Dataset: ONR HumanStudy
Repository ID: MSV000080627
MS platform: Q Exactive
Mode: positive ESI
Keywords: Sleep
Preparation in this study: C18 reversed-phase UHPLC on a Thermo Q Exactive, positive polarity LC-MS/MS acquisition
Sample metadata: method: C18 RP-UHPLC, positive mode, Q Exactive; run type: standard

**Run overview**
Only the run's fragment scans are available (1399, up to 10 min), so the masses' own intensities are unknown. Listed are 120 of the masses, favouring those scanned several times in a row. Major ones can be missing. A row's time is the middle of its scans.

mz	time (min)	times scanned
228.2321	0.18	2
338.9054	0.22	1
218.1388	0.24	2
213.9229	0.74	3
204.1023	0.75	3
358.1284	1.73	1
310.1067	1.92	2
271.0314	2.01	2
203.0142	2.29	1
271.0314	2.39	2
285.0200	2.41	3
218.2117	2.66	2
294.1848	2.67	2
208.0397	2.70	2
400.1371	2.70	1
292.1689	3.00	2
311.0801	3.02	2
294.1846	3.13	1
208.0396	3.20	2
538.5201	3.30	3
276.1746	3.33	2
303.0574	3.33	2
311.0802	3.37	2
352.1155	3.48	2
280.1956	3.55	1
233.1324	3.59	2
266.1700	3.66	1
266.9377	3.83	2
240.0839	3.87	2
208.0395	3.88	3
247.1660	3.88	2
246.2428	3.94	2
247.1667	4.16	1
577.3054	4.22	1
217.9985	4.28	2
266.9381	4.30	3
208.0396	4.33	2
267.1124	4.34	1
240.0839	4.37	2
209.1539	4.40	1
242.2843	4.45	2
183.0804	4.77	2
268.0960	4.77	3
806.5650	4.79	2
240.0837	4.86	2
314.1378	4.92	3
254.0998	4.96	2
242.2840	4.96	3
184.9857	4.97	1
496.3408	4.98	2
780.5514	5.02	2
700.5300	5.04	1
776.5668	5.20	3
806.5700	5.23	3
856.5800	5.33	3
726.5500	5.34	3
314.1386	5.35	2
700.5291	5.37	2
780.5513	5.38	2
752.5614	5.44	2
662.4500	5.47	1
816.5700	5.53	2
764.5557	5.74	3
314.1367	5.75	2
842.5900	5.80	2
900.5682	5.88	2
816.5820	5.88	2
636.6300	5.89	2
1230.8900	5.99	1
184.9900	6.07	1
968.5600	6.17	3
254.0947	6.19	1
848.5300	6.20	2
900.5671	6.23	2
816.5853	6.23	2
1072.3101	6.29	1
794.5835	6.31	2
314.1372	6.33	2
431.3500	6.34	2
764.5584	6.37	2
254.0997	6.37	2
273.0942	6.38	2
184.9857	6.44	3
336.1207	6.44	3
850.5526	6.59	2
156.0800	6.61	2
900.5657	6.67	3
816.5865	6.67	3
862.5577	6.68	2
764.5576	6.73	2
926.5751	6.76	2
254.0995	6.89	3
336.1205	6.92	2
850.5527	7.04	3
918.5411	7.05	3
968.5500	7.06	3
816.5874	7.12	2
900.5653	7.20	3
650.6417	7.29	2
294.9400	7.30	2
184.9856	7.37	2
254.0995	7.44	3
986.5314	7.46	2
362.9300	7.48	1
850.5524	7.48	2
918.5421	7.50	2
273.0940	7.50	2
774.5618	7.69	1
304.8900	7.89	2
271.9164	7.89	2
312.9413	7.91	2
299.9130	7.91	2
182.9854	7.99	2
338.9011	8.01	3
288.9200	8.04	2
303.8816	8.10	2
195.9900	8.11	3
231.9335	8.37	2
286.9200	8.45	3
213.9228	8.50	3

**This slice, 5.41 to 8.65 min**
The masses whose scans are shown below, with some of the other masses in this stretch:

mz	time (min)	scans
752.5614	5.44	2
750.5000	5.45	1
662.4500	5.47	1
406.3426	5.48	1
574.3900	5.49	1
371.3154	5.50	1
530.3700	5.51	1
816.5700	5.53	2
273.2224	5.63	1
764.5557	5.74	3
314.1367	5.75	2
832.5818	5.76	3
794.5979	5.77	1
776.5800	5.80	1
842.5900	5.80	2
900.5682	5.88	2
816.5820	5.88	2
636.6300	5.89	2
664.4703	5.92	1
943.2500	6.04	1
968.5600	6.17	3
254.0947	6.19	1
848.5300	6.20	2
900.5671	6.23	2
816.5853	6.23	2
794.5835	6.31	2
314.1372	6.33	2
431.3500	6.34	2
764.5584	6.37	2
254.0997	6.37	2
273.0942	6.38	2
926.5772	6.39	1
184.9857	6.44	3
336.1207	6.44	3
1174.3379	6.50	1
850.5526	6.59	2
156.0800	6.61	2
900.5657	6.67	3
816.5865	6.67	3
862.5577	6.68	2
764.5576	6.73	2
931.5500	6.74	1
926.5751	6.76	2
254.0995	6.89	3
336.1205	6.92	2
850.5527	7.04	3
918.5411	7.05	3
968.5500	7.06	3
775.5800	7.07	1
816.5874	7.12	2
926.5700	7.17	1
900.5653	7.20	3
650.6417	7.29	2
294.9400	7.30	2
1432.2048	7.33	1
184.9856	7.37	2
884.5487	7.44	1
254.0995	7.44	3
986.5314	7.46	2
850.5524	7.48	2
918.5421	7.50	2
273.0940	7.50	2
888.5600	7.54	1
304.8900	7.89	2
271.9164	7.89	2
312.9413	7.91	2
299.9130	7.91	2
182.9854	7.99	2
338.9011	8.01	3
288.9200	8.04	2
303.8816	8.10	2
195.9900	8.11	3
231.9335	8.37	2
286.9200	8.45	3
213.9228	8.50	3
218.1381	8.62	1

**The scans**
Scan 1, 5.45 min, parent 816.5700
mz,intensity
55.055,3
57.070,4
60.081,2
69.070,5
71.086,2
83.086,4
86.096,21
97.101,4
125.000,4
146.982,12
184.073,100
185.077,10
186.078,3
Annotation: Likely the lipid PC 36:3;O2 (C44H82NO10P, [M+H]+). Estimated probability 0.82.
Peaks:
- 184.073 C5H15NO4P+
- 125.000 C2H6O4P+
- 86.096 C5H12N+
- 83.086 C6H11+
- 69.070 C5H9+

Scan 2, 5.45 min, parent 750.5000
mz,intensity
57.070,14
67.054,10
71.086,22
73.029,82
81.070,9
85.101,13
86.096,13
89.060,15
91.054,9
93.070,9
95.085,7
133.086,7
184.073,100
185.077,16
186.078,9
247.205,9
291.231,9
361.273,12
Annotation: No annotation.

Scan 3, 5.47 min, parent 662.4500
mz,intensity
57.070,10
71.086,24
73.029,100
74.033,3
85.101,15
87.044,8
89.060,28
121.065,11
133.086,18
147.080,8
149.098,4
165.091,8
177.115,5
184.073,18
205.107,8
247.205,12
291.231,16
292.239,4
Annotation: C34H64NO11+; most likely C34H60O11 as [M+NH4]+. No structure assigned. Estimated probability 0.89. Class: Benzene and substituted derivatives.
Peaks:
- 291.231 C19H31O2+
- 247.205 C17H27O+
- 205.107 C9H17O5+
- 165.091 C10H13O2+
- 147.080 C10H11O+
- 133.086 C6H13O3+
- 121.065 C8H9O+
- 89.060 C4H9O2+
- 87.044 C4H7O2+
- 85.101 C6H13+
- 73.029 C3H5O2+
- 71.086 C5H11+
- 57.070 C4H9+
Possible structures for C34H60O11 [M+NH4]+ (probability):
- CCCCCCCCCc1ccc(OCCOCCOCCOCCOCCOCCOCCOCCOCCOC=O)cc1 (in silico), p=14%
- CCCCCCCCCc1ccc(OCCOCCOCCOCCOCCOCCOCCOCCOCCC(=O)O)cc1, p=13%
- CCCCCCCCCc1ccc(OCCOCCOCCOCCOCCOCCOCCOCCOCC(=O)OC)cc1, p=5%
- other, p=68%

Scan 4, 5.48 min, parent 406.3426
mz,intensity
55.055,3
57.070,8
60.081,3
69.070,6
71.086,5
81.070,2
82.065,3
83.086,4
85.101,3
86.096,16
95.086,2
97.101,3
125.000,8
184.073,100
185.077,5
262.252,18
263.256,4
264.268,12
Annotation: No annotation.

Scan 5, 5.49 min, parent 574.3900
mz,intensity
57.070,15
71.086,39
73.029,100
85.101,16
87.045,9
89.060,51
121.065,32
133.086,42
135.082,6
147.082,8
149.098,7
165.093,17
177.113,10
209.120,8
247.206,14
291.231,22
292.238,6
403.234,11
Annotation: [M+NH4]+ of C30H52O9; a weak lead is CCCCCCCCCc1ccc(OCCOCCOCCOCCOCCOCCOCCC(=O)O)cc1 or something close to it. Estimated probability 0.52.
Peaks:
- 403.234 C20H35O8+ (loss of C10H21NO)
- 291.231 C19H31O2+
- 247.206 C17H27O+
- 177.113 C8H17O4+
- 133.086 C6H13O3+
- 121.065 C8H9O+
- 89.060 C4H9O2+
- 87.045 C4H7O2+
- 85.101 C6H13+
- 73.029 C3H5O2+
- 71.086 C5H11+
- 57.070 C4H9+
Possible structures for C30H52O9 [M+NH4]+ (probability):
- CCCCCCCCCc1ccc(OCCOCCOCCOCCOCCOCCOCCC(=O)O)cc1, p=21%
- CCCCCCCCCc1ccc(OCCOCCOCCOCCOCCOCCOCCOC=O)cc1 (in silico), p=5%
- other, p=74%

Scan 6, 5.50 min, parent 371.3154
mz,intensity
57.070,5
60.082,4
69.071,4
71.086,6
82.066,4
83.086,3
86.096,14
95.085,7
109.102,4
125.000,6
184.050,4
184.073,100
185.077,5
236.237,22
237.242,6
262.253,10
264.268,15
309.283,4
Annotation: Unknown.

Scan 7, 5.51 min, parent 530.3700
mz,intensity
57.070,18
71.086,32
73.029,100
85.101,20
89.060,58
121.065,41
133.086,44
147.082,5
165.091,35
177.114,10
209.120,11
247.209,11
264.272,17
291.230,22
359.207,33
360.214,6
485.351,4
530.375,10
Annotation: [M+NH4]+ of C28H48O8; a weak lead is CCCCCCCCc1ccc(OCCOCCOCCOCCOCCOCCOCC=O)cc1 or something close to it. Estimated probability 0.51.
Peaks:
- 530.375 C28H52NO8+ (precursor)
- 485.351 C27H49O7+ (loss of CH3NO)
- 359.207 C18H31O7+ (loss of C10H21NO)
- 291.230 C19H31O2+
- 209.120 C15H15N+•
- 165.091 C10H13O2+
- 147.082 C10H11O+
- 121.065 C8H9O+
- 85.101 C6H13+
- 73.029 C3H5O2+
- 71.086 C5H11+
- 57.070 C4H9+

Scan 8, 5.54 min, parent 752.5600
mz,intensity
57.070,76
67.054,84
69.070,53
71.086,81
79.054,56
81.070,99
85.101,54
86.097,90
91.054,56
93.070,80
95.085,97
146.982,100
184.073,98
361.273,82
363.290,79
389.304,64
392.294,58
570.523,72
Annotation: Ion formula C43H79NO7P+; adduct and structure open. A better scan would help confirm this. Estimated probability 0.96.
Peaks:
- 570.523 C38H68NO2+ (loss of C5H11O5P)
- 389.304 C25H41O3+
- 363.290 C23H39O3+
- 361.273 C23H37O3+
- 184.073 C5H15NO4P+
- 95.085 C7H11+
- 93.070 C7H9+
- 91.054 C7H7+
- 86.097 C5H12N+
- 85.101 C6H13+
- 81.070 C6H9+
- 79.054 C6H7+
- 71.086 C5H11+
- 69.070 C5H9+
- 67.054 C5H7+
- 57.070 C4H9+

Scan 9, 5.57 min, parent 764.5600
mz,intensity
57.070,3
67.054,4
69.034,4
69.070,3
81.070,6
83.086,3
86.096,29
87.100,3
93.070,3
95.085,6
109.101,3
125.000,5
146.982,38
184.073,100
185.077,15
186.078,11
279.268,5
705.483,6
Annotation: Best ion formula, uncertain: C42H80NNaO7P+. Estimated probability 0.85.
Peaks:
- 705.483 C39H71NaO7P+ (loss of C3H9N)
- 146.982 C2H5NaO4P+
- 95.085 C7H11+
- 86.096 C5H12N+
- 81.070 C6H9+
- 69.034 C4H5O+
- 67.054 C5H7+

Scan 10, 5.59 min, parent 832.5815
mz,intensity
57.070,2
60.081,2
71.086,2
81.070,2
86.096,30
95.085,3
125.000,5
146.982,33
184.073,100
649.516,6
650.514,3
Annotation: Best ion formula, uncertain: C46H84NNaO8P+. Estimated probability 0.81.
Peaks:
- 146.982 C2H5NaO4P+
- 86.096 C5H12N+

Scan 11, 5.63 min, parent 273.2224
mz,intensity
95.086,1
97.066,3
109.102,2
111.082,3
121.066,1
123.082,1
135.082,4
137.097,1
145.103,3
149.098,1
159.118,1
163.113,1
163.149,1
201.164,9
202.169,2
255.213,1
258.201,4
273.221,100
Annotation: C19H29O+; most likely C19H28O as [M+H]+. No structure assigned. Estimated probability 0.87.
Peaks:
- 273.221 C19H29O+ (precursor)
- 255.213 C19H27+ (loss of H2O)
- 201.164 C15H21+ (loss of C4H8O)
- 163.149 C12H19+ (loss of C7H10O)
- 163.113 C11H15O+ (loss of C8H14)
- 137.097 C9H13O+ (loss of C10H16)
- 123.082 C8H11O+ (loss of C11H18)
- 121.066 C8H9O+ (loss of C11H20)
- 109.102 C8H13+ (loss of C11H16O)
- 97.066 C6H9O+ (loss of C13H20)
- 95.086 C7H11+ (loss of C12H18O)

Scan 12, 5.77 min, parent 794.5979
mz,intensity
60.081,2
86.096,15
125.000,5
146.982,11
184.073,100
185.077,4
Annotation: C46H85NO7P+; most likely C46H84NO7P as [M+H]+. No structure assigned. Estimated probability 0.96.
Peaks:
- 184.073 C5H15NO4P+
- 125.000 C2H6O4P+
- 86.096 C5H12N+

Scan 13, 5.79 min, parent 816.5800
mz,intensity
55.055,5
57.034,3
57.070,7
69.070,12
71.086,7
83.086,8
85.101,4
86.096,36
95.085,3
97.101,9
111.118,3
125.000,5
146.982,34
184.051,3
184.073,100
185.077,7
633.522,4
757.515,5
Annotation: Ion formula C46H84NNaO7P+; adduct and structure open. Another ion of the same compound would help confirm this. Estimated probability 0.92.
Peaks:
- 757.515 C43H75NaO7P+ (loss of C3H9N)
- 146.982 C2H5NaO4P+
- 97.101 C7H13+
- 86.096 C5H12N+
- 85.101 C6H13+
- 83.086 C6H11+
- 71.086 C5H11+
- 69.070 C5H9+
- 57.070 C4H9+
- 55.055 C4H7+

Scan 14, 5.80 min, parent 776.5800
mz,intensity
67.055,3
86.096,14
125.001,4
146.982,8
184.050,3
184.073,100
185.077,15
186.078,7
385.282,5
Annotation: Best ion formula, uncertain: C42H83NO9P+. Estimated probability 0.62.
Peaks:
- 184.073 C5H15NO4P+
- 86.096 C5H12N+

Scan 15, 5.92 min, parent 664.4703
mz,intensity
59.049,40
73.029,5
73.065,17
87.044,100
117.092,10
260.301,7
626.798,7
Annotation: Formula candidates: C38H67NO6P+, score 0.44.

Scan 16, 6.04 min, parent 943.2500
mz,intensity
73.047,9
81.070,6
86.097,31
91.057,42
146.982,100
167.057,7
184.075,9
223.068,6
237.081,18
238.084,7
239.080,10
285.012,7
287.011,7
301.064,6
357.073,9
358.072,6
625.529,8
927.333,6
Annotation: No confident match or formula.

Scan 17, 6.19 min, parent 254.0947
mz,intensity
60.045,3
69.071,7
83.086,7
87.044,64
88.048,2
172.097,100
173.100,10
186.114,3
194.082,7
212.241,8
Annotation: Unknown.

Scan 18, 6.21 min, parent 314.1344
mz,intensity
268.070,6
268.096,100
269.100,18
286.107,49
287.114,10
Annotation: Formula candidates: C11H25NO7P+, score 0.10.

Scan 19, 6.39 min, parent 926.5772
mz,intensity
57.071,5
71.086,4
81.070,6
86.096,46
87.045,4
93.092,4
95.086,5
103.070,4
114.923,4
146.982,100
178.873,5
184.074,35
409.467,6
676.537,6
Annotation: Unknown.

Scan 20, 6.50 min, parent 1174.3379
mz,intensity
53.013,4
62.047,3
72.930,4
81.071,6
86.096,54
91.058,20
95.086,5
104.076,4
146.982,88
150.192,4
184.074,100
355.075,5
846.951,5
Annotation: Unassigned.

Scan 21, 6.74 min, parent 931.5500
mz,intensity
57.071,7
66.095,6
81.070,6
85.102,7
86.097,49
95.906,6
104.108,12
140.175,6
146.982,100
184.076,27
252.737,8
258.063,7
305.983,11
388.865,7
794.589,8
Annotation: No annotation.

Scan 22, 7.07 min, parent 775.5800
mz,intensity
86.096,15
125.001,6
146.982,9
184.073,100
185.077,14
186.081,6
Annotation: C45H80N2O6P+; most likely C45H79N2O6P as [M+H]+. No structure assigned. Estimated probability 0.86.
Peaks:
- 184.073 C5H15NO4P+
- 86.096 C5H12N+

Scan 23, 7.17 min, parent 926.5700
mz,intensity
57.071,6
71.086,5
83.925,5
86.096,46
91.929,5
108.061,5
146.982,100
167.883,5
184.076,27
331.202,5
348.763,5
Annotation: Best ion formula, uncertain: C47H86NNaO13P+. Another ion of the same compound would help confirm this. Estimated probability 0.56.
Peaks:
- 184.076 C12H10NO+
- 146.982 C2H5NaO4P+
- 86.096 C5H12N+
- 71.086 C5H11+
- 57.071 C4H9+

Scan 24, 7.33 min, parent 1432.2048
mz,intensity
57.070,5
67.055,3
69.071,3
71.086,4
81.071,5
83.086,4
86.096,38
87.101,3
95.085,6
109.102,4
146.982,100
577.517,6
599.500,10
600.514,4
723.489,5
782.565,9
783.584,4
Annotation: Not annotated.

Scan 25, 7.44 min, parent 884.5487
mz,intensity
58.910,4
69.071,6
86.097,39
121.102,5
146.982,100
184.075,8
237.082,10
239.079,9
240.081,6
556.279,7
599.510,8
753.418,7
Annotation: No annotation.

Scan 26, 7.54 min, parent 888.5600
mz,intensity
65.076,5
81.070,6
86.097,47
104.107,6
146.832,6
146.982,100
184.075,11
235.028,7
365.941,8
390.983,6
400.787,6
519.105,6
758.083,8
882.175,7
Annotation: Not annotated.

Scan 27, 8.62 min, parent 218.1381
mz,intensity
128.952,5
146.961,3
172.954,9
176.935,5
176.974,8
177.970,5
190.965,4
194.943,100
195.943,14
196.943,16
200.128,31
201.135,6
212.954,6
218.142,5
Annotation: Best ion formula, uncertain: C10H20NO4+. This spectrum alone may not be enough to confirm it. Much of the strong signal is not assigned to this ion.

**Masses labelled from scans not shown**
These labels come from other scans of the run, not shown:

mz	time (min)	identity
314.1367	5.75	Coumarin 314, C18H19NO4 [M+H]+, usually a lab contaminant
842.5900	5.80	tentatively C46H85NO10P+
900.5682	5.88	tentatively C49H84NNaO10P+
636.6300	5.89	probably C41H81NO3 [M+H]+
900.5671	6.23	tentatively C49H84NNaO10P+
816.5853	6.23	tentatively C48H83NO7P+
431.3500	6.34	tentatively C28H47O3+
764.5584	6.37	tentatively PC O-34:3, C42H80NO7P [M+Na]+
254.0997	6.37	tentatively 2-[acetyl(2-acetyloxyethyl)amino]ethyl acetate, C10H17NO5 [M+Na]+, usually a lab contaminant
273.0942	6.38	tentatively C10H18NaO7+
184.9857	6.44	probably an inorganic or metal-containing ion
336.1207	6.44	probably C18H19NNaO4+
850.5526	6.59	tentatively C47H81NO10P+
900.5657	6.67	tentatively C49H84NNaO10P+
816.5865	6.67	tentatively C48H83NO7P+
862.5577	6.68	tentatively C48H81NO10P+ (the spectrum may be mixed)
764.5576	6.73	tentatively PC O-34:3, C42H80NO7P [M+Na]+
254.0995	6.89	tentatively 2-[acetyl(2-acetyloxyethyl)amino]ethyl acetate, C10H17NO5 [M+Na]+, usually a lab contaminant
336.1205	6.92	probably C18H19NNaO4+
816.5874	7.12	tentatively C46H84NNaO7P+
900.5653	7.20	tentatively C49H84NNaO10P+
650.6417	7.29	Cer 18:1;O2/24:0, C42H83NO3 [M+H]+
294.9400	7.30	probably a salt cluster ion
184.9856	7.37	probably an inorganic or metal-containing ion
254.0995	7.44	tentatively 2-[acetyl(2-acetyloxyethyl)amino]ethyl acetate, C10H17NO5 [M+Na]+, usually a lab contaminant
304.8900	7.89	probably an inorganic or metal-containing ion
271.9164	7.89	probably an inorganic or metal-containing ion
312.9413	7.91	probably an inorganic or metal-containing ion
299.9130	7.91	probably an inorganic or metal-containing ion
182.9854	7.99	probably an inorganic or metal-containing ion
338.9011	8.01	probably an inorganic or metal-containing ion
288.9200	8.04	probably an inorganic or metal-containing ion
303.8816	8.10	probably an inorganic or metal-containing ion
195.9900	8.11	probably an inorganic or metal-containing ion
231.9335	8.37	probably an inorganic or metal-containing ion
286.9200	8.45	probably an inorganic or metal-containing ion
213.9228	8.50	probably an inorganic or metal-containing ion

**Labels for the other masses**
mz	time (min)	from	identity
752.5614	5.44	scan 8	probably C43H79NO7P+
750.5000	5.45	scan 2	not assigned
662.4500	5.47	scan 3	probably C34H60O11 [M+NH4]+
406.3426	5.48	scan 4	not assigned
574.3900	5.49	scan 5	tentatively CCCCCCCCCc1ccc(OCCOCCOCCOCCOCCOCCOCCC(=O)O)cc1 or an isomer, C30H52O9 [M+NH4]+, usually a lab contaminant
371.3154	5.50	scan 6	not assigned
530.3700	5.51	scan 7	tentatively CCCCCCCCc1ccc(OCCOCCOCCOCCOCCOCCOCC=O)cc1 or an isomer, C28H48O8 [M+NH4]+, usually a lab contaminant
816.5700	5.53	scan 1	likely PC 36:3;O2, C44H82NO10P [M+H]+
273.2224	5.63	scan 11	probably C19H28O [M+H]+
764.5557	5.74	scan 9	tentatively C42H80NNaO7P+
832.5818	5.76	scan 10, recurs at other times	tentatively C46H84NNaO8P+ (perhaps background, or a peak's tail)
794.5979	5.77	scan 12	probably C46H84NO7P [M+H]+
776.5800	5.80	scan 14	tentatively C42H83NO9P+
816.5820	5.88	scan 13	probably C46H84NNaO7P+
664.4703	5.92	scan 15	not assigned
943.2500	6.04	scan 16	not assigned
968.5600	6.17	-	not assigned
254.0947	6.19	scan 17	not assigned
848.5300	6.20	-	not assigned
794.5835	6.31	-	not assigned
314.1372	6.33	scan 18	not assigned
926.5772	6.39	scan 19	not assigned
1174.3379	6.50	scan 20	not assigned
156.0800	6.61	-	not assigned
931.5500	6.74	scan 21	not assigned
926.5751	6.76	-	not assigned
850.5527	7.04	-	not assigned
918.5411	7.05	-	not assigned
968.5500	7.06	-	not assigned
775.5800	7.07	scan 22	probably C45H79N2O6P [M+H]+
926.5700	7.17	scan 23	tentatively C47H86NNaO13P+
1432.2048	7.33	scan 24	not assigned
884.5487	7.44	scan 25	not assigned
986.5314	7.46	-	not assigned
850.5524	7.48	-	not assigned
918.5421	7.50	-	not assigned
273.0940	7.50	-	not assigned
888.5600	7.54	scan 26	not assigned
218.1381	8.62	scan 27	tentatively C10H20NO4+ (the spectrum may be mixed)